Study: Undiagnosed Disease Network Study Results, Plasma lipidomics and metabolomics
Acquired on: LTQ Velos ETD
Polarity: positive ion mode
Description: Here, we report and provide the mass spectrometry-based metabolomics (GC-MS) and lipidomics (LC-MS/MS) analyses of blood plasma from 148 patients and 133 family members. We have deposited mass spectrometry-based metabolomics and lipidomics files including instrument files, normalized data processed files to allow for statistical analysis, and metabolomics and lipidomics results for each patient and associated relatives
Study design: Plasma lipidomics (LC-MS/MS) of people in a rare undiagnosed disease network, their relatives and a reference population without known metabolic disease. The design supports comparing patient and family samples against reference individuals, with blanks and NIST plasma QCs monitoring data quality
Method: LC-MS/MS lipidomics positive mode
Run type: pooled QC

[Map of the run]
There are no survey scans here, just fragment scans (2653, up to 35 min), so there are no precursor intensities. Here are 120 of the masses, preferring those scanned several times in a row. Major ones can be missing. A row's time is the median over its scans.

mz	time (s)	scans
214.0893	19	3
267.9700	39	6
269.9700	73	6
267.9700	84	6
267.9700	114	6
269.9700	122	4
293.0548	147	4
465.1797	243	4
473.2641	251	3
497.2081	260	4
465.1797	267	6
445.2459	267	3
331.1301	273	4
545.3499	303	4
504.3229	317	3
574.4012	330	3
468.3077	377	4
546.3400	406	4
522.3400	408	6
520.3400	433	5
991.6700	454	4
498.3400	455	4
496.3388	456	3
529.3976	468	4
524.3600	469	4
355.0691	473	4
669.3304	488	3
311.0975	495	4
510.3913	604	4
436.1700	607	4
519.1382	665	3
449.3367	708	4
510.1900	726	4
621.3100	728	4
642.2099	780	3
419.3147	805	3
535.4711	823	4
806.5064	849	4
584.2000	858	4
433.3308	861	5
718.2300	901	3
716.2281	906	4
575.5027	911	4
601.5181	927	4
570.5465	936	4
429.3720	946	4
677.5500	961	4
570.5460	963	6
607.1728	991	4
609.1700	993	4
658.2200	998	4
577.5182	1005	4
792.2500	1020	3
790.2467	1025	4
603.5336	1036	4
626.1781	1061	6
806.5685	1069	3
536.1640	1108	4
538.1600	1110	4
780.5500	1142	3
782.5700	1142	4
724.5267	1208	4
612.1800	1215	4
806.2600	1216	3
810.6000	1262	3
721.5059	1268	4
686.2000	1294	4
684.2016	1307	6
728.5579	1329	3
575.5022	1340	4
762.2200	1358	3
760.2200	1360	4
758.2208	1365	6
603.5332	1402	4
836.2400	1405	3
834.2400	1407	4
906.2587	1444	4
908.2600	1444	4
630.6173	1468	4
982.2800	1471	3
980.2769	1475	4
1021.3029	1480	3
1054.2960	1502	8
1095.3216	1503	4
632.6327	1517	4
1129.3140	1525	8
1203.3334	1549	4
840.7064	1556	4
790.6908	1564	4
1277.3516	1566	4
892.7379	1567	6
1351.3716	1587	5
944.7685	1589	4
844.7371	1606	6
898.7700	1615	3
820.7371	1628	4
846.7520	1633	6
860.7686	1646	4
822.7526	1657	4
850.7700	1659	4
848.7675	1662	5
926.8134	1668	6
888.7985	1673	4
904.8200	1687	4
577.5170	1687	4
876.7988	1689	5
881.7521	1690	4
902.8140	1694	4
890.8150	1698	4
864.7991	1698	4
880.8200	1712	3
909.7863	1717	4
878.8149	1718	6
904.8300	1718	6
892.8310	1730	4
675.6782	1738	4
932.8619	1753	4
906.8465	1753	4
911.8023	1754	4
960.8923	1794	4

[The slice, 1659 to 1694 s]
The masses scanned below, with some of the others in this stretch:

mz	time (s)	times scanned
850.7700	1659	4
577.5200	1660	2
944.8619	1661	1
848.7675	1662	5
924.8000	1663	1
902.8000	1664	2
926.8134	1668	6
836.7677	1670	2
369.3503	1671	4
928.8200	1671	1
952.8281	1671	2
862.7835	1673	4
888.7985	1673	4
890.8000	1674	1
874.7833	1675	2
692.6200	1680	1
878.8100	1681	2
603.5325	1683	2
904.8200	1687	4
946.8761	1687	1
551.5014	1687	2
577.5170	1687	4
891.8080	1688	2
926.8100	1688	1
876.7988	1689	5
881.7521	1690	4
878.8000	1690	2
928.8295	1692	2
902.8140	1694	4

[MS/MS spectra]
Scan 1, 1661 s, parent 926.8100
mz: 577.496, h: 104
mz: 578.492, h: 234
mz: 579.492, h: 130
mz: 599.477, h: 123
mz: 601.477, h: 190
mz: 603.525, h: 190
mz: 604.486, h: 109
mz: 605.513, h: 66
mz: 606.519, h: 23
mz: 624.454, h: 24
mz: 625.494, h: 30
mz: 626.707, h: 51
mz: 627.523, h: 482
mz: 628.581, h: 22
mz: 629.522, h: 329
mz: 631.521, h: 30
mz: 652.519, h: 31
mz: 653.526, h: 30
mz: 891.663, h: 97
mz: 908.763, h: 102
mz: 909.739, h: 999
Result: Tentative composition C59H106NO6+. What was isolated is the M+2 isotope of that ion.

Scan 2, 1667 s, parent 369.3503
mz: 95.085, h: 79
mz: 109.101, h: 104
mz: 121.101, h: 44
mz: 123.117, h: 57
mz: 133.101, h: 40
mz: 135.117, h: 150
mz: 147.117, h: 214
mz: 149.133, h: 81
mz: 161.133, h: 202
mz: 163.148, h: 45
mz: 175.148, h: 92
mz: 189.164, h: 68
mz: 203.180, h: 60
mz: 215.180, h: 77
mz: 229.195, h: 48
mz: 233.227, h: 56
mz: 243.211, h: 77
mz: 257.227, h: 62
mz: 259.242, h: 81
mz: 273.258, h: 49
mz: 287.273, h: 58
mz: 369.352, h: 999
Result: Ion formula C27H45+; adduct and structure open. (p = 1.00). Class: Steroids and steroid derivatives.
Fragment ions:
  95.085 C7H11+
  109.101 C8H13+
  121.101 C9H13+
  123.117 C9H15+
  133.101 C10H13+
  135.117 C10H15+
  147.117 C11H15+
  149.133 C11H17+
  161.133 C12H17+
  163.148 C12H19+
  175.148 C13H19+
  189.164 C14H21+
  203.180 C15H23+
  215.180 C16H23+
  229.195 C17H25+
  233.227 C17H29+
  243.211 C18H27+
  257.227 C19H29+
  259.242 C19H31+
  273.258 C20H33+ (loss of C7H12)
  287.273 C21H35+ (loss of C6H10)
  369.352 precursor

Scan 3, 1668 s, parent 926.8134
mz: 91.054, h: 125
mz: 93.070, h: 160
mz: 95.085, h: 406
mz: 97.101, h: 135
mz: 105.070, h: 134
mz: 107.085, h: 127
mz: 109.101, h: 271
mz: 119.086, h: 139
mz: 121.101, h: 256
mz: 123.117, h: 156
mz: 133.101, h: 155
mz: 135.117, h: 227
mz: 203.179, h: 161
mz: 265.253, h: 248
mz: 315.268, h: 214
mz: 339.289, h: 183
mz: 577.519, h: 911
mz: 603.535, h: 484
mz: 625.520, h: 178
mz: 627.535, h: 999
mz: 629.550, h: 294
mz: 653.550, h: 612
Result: triacylglycerol; TG 56:5; C59H104O6; [M+NH4]+.
Fragment ions:
  91.054 C7H7+
  93.070 C7H9+
  95.085 C7H11+
  97.101 C7H13+
  105.070 C8H9+
  107.085 C8H11+
  109.101 C8H13+
  119.086 C9H11+
  121.101 C9H13+
  123.117 C9H15+
  133.101 C10H13+
  135.117 C10H15+
  203.179 C15H23+
  265.253 C18H33O+
  315.268 C22H35O+
  339.289 C21H39O3+
  577.519 C37H69O4+
  603.535 C39H71O4+
  625.520 C41H69O4+
  627.535 C41H71O4+
  629.550 C41H73O4+
  653.550 C43H73O4+

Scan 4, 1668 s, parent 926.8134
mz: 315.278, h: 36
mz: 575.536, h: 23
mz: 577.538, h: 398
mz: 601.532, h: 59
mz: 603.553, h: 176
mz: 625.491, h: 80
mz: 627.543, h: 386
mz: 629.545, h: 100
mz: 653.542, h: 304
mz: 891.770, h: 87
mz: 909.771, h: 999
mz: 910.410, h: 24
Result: Ion formula C59H108NO6+; adduct and structure open. A better scan would help confirm this.

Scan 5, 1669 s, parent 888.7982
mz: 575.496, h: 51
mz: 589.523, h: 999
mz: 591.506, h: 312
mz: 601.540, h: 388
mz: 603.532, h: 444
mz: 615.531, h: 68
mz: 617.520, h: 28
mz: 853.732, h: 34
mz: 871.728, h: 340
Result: Ion formula C56H106NO6+; adduct and structure open.

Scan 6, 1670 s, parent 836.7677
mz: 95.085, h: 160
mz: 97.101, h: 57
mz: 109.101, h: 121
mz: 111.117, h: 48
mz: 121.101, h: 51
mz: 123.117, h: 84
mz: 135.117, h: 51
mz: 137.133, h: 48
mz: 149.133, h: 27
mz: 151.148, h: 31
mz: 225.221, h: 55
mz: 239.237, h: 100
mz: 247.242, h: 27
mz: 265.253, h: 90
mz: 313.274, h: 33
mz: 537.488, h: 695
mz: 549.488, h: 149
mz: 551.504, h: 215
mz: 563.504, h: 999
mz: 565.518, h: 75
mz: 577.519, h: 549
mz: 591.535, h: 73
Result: Level 3: TG 49:1 | C52H98O6 | [M+NH4]+.
Fragment ions:
  95.085 C7H11+
  97.101 C7H13+
  109.101 C8H13+
  111.117 C8H15+
  121.101 C9H13+
  123.117 C9H15+
  135.117 C10H15+
  137.133 C10H17+
  225.221 C15H29O+
  239.237 C16H31O+
  265.253 C18H33O+
  537.488 C34H65O4+
  549.488 C35H65O4+
  551.504 C35H67O4+
  563.504 C36H67O4+
  565.518 C36H69O4+
  577.519 C37H69O4+
  591.535 C38H71O4+

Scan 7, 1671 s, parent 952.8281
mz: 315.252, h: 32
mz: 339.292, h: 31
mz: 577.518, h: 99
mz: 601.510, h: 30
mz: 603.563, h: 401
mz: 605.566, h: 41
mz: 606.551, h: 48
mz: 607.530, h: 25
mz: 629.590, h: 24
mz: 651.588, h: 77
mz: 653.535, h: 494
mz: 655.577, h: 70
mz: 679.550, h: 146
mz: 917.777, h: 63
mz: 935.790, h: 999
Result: Ion formula C61H110NO6+; adduct and structure open. A better scan would help confirm this.

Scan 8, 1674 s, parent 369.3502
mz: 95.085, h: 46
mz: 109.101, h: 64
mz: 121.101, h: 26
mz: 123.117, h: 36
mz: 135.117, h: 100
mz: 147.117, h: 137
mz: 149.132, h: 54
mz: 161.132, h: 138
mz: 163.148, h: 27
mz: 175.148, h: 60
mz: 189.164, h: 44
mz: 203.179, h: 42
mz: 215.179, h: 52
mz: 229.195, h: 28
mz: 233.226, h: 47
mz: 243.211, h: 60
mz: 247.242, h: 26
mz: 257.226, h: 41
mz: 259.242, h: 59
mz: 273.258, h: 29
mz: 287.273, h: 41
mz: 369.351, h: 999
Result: Ion formula C27H45+; adduct and structure open. (p = 1.00). Class: Steroids and steroid derivatives.
Fragment ions:
  95.085 C7H11+
  109.101 C8H13+
  121.101 C9H13+
  123.117 C9H15+
  135.117 C10H15+
  147.117 C11H15+
  149.132 C11H17+
  161.132 C12H17+
  163.148 C12H19+
  175.148 C13H19+
  189.164 C14H21+
  203.179 C15H23+
  215.179 C16H23+
  229.195 C17H25+
  233.226 C17H29+
  243.211 C18H27+
  247.242 C18H31+
  257.226 C19H29+
  259.242 C19H31+
  273.258 C20H33+ (loss of C7H12)
  287.273 C21H35+ (loss of C6H10)
  369.351 precursor

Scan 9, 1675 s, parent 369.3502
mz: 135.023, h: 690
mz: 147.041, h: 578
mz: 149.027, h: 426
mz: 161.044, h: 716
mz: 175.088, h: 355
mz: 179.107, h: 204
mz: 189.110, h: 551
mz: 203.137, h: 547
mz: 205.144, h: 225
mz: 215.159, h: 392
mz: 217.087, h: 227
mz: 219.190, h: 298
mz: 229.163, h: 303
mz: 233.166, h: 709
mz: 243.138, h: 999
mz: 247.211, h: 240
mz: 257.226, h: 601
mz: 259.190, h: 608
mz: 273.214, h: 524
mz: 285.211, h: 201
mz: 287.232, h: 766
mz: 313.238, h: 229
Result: Tentative composition C27H45+. A better scan would help confirm this. Much of the strong signal is not assigned to this ion.

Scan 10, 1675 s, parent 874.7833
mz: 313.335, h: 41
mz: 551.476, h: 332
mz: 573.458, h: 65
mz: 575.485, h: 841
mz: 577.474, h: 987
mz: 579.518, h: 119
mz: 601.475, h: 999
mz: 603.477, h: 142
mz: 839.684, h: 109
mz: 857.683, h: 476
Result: Tentative composition C55H104NO6+. Much of the strong signal is not assigned to this ion.

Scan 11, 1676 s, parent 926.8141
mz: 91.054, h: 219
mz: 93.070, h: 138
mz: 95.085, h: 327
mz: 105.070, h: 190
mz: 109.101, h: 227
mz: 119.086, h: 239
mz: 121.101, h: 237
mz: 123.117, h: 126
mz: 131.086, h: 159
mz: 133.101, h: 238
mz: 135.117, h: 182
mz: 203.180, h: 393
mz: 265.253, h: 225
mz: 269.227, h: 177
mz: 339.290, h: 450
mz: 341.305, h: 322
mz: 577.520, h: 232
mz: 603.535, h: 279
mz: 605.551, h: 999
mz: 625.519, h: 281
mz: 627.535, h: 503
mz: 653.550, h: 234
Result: triacylglycerol; TG 56:5; C59H104O6; [M+NH4]+.
Fragment ions:
  91.054 C7H7+
  93.070 C7H9+
  95.085 C7H11+
  105.070 C8H9+
  109.101 C8H13+
  119.086 C9H11+
  121.101 C9H13+
  123.117 C9H15+
  131.086 C10H11+
  133.101 C10H13+
  135.117 C10H15+
  203.180 C15H23+
  265.253 C18H33O+
  269.227 C20H29+
  339.290 C21H39O3+
  341.305 C21H41O3+
  577.520 C37H69O4+
  603.535 C39H71O4+
  605.551 C39H73O4+
  625.519 C41H69O4+
  627.535 C41H71O4+
  653.550 C43H73O4+

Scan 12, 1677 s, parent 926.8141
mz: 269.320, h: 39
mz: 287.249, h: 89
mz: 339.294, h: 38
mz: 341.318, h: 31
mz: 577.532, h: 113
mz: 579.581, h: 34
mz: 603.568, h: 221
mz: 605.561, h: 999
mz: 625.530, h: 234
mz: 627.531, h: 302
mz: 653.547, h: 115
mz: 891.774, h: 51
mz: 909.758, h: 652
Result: Ion formula C59H108NO6+; adduct and structure open.

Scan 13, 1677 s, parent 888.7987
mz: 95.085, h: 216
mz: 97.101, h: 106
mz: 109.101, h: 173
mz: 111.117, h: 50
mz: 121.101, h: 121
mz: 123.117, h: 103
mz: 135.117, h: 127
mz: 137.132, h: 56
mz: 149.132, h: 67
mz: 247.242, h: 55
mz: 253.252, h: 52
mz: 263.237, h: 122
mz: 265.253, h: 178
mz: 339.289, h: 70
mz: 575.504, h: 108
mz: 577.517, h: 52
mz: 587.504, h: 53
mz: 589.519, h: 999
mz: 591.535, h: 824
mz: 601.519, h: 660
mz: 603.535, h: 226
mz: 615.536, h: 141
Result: Lipid: TG 53:3 (C56H102O6, [M+NH4]+).
Fragment ions:
  95.085 C7H11+
  97.101 C7H13+
  109.101 C8H13+
  111.117 C8H15+
  121.101 C9H13+
  123.117 C9H15+
  135.117 C10H15+
  137.132 C10H17+
  149.132 C11H17+
  247.242 C18H31+
  253.252 C17H33O+
  263.237 C18H31O+
  265.253 C18H33O+
  339.289 C21H39O3+
  575.504 C37H67O4+
  577.517 C37H69O4+
  587.504 C38H67O4+
  589.519 C38H69O4+
  591.535 C38H71O4+
  601.519 C39H69O4+
  603.535 C39H71O4+
  615.536 C40H71O4+

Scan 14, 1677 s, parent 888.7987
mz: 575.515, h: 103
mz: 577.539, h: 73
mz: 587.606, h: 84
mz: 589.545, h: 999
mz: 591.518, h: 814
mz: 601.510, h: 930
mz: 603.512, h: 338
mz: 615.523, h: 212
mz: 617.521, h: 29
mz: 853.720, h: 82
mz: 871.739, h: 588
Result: Ion formula C56H106NO6+; adduct and structure open. A better scan would help confirm this.

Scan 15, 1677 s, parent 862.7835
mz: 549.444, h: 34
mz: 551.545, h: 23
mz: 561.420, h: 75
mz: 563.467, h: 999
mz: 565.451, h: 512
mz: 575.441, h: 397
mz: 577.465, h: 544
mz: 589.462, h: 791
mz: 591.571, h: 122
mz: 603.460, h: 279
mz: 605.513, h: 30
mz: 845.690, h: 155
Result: Ion formula C54H104NO6+; adduct and structure open. A better scan would help confirm this.

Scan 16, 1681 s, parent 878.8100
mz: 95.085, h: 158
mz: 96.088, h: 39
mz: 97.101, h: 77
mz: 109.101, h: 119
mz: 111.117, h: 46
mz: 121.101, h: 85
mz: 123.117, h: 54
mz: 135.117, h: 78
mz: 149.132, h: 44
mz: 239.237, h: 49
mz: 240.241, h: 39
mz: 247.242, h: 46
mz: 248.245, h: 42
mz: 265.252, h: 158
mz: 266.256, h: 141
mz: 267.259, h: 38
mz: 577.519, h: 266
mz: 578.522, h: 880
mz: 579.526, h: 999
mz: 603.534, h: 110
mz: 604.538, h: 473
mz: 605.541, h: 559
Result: Tentative composition C55H106NO6+. What was isolated is the M+2 isotope of that ion.

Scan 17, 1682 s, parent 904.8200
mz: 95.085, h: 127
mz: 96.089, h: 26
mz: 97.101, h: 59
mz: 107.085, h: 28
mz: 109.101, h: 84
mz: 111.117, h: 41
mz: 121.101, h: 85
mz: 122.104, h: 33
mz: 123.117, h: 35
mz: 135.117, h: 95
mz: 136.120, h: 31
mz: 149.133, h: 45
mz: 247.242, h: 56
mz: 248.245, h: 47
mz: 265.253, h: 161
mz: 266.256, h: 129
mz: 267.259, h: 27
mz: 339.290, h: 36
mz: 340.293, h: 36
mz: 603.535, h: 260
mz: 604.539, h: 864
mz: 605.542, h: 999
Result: Ion formula C57H108NO6+; adduct and structure open. What was isolated is the M+2 isotope of that ion.

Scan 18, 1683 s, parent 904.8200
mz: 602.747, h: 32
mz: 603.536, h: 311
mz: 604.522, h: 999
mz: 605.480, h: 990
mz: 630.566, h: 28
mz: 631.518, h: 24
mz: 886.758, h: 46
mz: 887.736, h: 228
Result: Tentative composition C57H108NO6+. (p = 0.89) Class: Glycerolipids. What was isolated is the M+2 isotope of that ion.

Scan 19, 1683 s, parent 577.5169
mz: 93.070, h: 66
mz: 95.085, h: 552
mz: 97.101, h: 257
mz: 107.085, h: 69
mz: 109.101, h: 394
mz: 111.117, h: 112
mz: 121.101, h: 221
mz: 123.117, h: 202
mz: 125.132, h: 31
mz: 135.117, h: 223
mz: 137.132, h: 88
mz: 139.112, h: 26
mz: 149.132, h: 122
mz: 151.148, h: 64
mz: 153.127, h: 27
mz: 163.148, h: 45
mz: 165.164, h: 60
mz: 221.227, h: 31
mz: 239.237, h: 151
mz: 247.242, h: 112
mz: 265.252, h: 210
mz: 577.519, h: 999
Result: Ion formula C37H69O4+; adduct and structure open. (p = 1.00). Class: Glycerolipids.
Fragment ions:
  93.070 C7H9+
  95.085 C7H11+
  97.101 C7H13+
  107.085 C8H11+
  109.101 C8H13+
  111.117 C8H15+
  121.101 C9H13+
  123.117 C9H15+
  125.132 C9H17+
  135.117 C10H15+
  137.132 C10H17+
  139.112 C9H15O+
  149.132 C11H17+
  151.148 C11H19+
  153.127 C10H17O+
  163.148 C12H19+
  165.164 C12H21+
  221.227 C16H29+
  239.237 C16H31O+
  247.242 C18H31+
  265.252 C18H33O+
  577.519 precursor

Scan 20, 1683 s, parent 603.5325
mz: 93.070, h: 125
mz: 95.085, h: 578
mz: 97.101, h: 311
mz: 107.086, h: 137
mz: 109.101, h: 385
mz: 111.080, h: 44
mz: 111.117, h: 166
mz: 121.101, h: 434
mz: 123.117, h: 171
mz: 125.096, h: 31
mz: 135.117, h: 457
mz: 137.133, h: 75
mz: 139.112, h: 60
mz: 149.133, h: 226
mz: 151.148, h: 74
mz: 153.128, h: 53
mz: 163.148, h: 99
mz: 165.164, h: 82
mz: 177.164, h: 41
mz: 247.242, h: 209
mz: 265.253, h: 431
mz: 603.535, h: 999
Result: Ion formula C39H71O4+; adduct and structure open. (p = 1.00). Class: Glycerolipids.
Fragment ions:
  93.070 C7H9+
  95.085 C7H11+
  97.101 C7H13+
  107.086 C8H11+
  109.101 C8H13+
  111.080 C7H11O+
  111.117 C8H15+
  121.101 C9H13+
  123.117 C9H15+
  125.096 C8H13O+
  135.117 C10H15+
  137.133 C10H17+
  139.112 C9H15O+
  149.133 C11H17+
  151.148 C11H19+
  153.128 C10H17O+
  163.148 C12H19+
  165.164 C12H21+
  177.164 C13H21+
  247.242 C18H31+
  265.253 C18H33O+
  603.535 precursor

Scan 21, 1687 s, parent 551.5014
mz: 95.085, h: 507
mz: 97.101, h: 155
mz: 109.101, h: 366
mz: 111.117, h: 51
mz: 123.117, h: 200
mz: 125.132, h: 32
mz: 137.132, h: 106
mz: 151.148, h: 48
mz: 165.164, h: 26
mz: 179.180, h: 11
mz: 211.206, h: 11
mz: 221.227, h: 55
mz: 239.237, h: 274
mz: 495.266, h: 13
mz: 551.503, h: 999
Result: Ion formula C35H67O4+; adduct and structure open. (p = 1.00). Class: Glycerolipids.
Fragment ions:
  95.085 C7H11+
  97.101 C7H13+
  109.101 C8H13+
  111.117 C8H15+
  123.117 C9H15+
  125.132 C9H17+
  137.132 C10H17+
  151.148 C11H19+
  165.164 C12H21+
  221.227 C16H29+
  239.237 C16H31O+
  551.503 precursor

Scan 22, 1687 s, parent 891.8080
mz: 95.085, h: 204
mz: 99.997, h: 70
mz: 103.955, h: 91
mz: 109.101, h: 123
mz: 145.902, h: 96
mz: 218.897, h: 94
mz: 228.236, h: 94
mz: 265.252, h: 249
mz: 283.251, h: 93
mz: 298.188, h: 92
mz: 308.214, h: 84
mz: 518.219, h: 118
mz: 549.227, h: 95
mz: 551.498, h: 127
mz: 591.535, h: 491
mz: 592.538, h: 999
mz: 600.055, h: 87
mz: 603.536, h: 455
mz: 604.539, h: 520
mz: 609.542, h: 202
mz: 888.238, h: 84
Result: Small ions: 109.101 C8H13+, 95.085 C7H11+.

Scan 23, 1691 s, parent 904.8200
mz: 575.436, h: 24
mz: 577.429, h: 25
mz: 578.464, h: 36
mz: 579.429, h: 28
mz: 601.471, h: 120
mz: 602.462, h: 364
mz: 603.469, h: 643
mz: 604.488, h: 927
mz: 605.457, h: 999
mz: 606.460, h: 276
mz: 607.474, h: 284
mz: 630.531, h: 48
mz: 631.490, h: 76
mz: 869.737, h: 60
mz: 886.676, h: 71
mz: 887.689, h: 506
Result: Tentative composition C57H108NO6+. What was isolated is the M+2 isotope of that ion.

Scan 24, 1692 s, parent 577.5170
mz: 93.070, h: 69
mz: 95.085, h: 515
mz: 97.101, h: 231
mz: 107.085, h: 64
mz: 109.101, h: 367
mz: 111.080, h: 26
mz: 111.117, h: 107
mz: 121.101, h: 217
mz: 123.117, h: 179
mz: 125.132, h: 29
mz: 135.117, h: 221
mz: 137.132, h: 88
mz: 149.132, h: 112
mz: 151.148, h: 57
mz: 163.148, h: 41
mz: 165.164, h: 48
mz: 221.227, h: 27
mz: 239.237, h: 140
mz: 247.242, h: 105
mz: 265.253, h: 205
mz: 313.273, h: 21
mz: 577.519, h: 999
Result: Ion formula C37H69O4+; adduct and structure open. (p = 1.00). Class: Glycerolipids.
Fragment ions:
  93.070 C7H9+
  95.085 C7H11+
  97.101 C7H13+
  107.085 C8H11+
  109.101 C8H13+
  111.080 C7H11O+
  111.117 C8H15+
  121.101 C9H13+
  123.117 C9H15+
  125.132 C9H17+
  135.117 C10H15+
  137.132 C10H17+
  149.132 C11H17+
  151.148 C11H19+
  163.148 C12H19+
  165.164 C12H21+
  221.227 C16H29+
  239.237 C16H31O+
  247.242 C18H31+
  265.253 C18H33O+
  313.273 C19H37O3+
  577.519 precursor

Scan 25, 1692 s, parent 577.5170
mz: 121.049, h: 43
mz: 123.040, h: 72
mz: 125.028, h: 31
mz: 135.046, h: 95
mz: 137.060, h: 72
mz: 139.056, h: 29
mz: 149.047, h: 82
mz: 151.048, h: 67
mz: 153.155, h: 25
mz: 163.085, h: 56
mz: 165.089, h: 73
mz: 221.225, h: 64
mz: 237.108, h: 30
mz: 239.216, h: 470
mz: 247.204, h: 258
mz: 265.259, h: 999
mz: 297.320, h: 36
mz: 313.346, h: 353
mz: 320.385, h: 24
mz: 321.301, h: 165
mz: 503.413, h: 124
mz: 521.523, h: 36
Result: Tentative composition C37H69O4+. A better scan would help confirm this. Much of the strong signal is not assigned to this ion.

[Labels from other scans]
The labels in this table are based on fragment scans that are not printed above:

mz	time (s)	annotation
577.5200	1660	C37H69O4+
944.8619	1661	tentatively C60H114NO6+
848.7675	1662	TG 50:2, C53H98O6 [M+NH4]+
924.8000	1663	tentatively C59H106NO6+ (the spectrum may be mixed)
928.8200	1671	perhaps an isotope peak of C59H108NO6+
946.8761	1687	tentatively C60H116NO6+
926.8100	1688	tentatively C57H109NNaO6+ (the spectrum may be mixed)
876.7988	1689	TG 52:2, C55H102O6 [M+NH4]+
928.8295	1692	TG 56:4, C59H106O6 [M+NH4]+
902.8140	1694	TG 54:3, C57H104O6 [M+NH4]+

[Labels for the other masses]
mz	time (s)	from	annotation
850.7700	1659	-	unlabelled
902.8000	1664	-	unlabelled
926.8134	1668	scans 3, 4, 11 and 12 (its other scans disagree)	TG 56:5, C59H104O6 [M+NH4]+
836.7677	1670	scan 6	TG 49:1, C52H98O6 [M+NH4]+
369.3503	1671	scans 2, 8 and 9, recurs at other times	C27H45+ (perhaps background, or a peak's tail)
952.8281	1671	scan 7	probably C61H110NO6+
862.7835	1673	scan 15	probably C54H104NO6+
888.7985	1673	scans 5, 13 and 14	TG 53:3, C56H102O6 [M+NH4]+
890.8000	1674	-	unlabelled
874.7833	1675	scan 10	tentatively C55H104NO6+ (the spectrum may be mixed)
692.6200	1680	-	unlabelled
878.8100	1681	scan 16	perhaps an isotope peak of C55H106NO6+
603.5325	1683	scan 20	C39H71O4+
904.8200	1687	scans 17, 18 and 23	perhaps an isotope peak of C57H108NO6+
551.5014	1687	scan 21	C35H67O4+
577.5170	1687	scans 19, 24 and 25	C37H69O4+
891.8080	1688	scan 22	unlabelled
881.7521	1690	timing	probably [M+Na]+ of the molecule that gives 876.7988 (TG 52:2)
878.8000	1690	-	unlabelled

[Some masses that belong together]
- At 1689 s, 2 masses probably come from one molecule, TG 52:2 (C55H102O6): 876.7988 [M+NH4]+ and 881.7521 [M+Na]+.